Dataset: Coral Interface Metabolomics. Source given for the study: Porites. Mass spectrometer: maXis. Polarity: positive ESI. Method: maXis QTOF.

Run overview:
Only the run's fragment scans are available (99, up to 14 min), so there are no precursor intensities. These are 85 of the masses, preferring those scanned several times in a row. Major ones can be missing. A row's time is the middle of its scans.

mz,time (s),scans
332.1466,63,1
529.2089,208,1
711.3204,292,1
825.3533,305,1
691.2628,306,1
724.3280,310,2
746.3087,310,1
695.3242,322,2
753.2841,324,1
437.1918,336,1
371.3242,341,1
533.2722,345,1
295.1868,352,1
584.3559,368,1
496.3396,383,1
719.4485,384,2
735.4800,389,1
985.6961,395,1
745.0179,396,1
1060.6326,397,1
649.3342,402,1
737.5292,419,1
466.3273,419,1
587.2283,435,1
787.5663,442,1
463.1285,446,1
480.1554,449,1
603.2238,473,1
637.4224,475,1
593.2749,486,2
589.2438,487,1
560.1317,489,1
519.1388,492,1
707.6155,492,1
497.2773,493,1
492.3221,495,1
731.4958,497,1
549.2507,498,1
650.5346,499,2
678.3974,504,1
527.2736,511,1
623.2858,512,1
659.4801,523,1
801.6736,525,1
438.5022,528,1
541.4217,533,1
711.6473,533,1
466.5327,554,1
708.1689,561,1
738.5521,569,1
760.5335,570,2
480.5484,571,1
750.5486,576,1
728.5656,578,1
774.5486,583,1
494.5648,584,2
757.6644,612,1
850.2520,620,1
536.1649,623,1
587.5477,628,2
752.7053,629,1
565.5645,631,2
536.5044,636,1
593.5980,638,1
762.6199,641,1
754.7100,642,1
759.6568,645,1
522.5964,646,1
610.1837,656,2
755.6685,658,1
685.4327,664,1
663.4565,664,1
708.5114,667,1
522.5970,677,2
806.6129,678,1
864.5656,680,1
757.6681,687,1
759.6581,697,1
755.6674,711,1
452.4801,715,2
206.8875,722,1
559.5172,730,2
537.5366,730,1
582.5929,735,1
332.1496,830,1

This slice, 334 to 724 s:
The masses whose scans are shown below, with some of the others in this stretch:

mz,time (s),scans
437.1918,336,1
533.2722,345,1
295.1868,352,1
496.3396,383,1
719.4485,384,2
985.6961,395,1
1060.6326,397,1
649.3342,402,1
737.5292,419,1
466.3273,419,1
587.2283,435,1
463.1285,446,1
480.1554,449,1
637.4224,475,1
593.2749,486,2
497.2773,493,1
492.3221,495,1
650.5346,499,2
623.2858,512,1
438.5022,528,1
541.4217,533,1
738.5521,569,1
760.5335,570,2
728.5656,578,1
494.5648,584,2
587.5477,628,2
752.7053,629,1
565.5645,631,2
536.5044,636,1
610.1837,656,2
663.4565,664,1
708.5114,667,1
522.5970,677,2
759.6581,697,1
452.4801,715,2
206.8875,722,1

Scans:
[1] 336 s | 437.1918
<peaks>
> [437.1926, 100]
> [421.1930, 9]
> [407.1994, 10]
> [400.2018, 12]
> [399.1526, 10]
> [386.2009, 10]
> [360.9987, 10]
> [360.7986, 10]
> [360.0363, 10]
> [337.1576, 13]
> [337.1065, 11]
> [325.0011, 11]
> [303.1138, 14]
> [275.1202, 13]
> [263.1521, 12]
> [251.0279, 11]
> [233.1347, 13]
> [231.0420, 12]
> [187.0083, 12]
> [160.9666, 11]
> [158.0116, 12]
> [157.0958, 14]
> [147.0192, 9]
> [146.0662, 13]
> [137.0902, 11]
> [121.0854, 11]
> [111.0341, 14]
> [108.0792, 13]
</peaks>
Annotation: Best ion formula, uncertain: C24H30NaO6+. This ion alone may not settle the call. Much of the strong signal is not assigned to this ion.

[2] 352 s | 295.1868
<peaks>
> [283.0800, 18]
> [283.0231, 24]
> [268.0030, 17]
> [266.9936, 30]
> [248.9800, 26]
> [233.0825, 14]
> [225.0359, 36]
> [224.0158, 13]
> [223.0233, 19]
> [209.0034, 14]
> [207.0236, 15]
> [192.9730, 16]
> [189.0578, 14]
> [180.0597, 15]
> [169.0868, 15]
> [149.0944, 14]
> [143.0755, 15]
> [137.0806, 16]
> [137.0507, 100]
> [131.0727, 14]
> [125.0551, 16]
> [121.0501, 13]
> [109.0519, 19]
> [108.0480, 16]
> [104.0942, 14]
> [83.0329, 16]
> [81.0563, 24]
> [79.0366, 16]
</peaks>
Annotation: No confident formula. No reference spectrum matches.

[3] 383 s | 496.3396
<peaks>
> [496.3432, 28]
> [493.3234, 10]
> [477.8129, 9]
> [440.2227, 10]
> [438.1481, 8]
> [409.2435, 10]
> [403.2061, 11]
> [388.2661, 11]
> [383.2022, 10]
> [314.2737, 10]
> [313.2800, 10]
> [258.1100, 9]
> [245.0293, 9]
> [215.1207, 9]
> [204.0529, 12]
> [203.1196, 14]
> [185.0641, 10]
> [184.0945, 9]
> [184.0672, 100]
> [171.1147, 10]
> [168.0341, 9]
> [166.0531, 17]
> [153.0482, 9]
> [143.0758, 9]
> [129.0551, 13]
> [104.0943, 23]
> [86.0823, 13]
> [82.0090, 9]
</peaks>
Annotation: Best ion formula, uncertain: C24H51NO7P+. Much of the strong signal is not assigned to this ion.

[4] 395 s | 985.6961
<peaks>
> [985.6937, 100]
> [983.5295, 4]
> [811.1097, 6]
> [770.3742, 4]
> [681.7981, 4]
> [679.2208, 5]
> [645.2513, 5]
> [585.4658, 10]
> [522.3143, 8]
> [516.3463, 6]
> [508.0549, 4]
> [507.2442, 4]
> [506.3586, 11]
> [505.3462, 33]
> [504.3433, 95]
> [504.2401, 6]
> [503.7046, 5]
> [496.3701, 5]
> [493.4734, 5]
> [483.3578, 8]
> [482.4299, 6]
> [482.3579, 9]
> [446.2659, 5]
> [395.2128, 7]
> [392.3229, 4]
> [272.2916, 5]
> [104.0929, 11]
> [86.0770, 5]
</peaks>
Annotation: Best ion formula, uncertain: C48H104N2NaO12P2+. This ion alone may not settle the call. Estimated probability 0.71.

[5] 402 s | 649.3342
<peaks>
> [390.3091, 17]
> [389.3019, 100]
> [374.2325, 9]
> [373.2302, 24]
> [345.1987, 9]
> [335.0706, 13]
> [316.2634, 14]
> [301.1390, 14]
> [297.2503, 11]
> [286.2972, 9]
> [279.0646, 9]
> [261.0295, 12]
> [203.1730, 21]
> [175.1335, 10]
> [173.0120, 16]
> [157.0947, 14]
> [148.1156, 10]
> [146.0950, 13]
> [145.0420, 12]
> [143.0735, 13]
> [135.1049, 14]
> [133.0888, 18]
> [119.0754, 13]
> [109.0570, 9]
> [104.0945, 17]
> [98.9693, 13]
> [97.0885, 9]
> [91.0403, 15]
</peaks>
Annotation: Best ion formula, uncertain: C36H50NaO9+. This ion alone may not settle the call.

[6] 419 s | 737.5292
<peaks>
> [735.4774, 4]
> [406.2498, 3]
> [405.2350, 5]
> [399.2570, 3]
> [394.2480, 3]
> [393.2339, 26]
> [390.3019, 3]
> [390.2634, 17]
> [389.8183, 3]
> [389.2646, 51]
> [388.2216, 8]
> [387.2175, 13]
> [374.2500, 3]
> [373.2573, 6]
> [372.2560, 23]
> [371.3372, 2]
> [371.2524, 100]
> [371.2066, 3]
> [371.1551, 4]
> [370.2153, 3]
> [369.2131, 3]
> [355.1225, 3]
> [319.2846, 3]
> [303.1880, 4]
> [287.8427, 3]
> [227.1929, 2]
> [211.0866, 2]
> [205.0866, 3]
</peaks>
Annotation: Formula candidates: C41H73N2O9+, score 0.20. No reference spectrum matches.

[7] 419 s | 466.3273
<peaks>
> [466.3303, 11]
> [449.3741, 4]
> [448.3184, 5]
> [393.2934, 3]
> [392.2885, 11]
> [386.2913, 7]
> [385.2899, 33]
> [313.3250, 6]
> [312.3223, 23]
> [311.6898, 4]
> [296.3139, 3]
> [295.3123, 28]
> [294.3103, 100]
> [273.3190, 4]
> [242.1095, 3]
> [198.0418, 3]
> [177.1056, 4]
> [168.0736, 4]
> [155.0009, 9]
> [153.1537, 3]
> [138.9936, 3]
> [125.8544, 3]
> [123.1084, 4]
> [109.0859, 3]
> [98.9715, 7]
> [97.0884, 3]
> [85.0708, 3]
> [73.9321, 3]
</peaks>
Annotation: Best ion formula, uncertain: C23H49NO6P+.

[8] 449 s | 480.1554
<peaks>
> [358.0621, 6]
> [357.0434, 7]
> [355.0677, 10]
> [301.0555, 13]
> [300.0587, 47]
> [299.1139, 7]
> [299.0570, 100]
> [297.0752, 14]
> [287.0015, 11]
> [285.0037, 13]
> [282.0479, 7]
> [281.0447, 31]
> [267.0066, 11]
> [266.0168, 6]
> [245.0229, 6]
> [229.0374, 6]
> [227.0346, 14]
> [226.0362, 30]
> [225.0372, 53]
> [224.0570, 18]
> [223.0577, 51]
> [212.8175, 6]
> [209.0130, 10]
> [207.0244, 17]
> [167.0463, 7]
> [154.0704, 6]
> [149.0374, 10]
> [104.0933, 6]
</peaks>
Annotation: No confident formula. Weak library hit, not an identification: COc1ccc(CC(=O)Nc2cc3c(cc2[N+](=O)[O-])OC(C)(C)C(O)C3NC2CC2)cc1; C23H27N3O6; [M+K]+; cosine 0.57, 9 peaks.

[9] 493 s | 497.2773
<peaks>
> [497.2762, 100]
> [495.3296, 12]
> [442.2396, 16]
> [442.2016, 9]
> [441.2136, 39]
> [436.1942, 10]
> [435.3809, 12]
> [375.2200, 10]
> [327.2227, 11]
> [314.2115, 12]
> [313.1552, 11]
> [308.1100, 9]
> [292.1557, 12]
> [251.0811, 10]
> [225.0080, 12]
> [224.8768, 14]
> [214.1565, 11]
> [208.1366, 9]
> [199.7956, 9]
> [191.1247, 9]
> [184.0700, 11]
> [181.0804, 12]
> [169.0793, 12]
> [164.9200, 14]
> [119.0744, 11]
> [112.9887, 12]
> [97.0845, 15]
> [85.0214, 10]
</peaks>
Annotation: Best ion formula, uncertain: C30H38N2NaO3+. This ion alone may not settle the call.

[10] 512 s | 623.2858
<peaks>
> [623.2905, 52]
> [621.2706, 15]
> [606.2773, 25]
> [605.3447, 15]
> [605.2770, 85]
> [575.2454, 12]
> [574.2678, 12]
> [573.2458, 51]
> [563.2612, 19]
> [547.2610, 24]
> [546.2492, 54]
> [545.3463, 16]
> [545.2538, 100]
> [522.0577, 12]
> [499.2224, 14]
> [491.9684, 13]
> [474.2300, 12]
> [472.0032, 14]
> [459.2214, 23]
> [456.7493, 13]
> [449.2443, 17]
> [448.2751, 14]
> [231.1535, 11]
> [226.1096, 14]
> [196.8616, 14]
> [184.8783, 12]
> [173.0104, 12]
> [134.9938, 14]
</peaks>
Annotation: Formula C33H39FN4O7 ([M+H]+), rings plus double bonds: 16. No structure assigned.
Assigned peaks:
- m/z 623.2905 C33H40FN4O7+ precursor
- m/z 605.2770 C33H38FN4O6+ (loss of H2O)
- m/z 575.2454 C32H34FN3O6+•
- m/z 574.2678 C33H38N2O7+•
- m/z 573.2458 C32H35N3O7+•
- m/z 563.2612 C31H37N3O7+•
- m/z 547.2610 C32H36FN2O5+ (loss of CH4N2O2)
- m/z 546.2492 C32H36NO7+ (loss of CH4FN3)
- m/z 231.1535 C16H20F+
- m/z 173.0104 C4H2FN4O3+

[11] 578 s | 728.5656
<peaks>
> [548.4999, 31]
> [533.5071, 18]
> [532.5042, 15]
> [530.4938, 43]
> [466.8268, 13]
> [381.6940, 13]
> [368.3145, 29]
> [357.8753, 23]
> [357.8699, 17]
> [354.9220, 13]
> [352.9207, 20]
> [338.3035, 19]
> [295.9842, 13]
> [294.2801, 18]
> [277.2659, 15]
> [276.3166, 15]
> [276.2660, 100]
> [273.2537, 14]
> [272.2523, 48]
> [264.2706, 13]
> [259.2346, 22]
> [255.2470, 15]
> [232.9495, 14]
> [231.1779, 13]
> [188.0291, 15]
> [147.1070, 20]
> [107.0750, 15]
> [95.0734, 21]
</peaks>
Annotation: Best ion formula, uncertain: C41H78NO9+. A better scan would help confirm this. Much of the strong signal is not assigned to this ion.

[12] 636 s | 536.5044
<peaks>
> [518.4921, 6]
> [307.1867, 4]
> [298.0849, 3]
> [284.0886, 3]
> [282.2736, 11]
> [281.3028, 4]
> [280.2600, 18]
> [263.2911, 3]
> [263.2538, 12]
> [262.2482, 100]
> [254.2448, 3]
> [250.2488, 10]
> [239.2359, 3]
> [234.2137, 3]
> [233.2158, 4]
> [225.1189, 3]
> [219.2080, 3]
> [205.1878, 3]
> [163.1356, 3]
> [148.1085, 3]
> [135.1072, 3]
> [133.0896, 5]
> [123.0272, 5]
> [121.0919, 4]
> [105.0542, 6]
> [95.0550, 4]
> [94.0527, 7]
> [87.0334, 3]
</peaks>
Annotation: Best ion formula, uncertain: C34H66NO3+. Much of the strong signal is not assigned to this ion.

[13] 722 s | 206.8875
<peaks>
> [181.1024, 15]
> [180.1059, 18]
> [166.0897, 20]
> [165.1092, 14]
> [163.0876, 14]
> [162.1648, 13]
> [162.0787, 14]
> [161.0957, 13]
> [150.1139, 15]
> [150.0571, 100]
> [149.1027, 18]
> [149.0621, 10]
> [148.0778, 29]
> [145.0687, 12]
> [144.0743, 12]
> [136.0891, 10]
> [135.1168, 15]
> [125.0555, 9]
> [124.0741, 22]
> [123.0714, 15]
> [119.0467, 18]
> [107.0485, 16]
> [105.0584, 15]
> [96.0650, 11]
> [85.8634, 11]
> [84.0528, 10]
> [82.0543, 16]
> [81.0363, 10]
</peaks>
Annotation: No confident formula. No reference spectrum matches.

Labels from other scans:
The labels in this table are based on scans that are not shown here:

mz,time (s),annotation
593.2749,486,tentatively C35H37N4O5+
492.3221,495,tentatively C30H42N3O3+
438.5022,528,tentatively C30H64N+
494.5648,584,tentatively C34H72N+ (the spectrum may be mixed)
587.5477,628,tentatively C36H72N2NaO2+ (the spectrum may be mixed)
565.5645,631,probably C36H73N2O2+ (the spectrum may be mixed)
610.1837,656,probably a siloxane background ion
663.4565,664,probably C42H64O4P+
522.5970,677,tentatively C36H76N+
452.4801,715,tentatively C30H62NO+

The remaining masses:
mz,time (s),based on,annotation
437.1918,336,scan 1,tentatively C24H30NaO6+ (the spectrum may be mixed)
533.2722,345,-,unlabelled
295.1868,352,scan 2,unlabelled
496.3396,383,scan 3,tentatively C24H51NO7P+ (the spectrum may be mixed)
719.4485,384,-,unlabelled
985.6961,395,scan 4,tentatively C48H104N2NaO12P2+
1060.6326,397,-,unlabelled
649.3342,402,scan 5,tentatively C36H50NaO9+
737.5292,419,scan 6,unlabelled
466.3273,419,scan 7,tentatively C23H49NO6P+
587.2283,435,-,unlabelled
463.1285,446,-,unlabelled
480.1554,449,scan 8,unlabelled
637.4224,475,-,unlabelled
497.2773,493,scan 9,tentatively C30H38N2NaO3+
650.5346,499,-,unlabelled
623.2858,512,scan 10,probably C33H39FN4O7 [M+H]+
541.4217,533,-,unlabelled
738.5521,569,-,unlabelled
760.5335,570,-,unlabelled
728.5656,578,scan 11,tentatively C41H78NO9+ (the spectrum may be mixed)
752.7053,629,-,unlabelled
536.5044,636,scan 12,tentatively C34H66NO3+ (the spectrum may be mixed)
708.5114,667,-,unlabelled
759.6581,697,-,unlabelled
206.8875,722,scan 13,unlabelled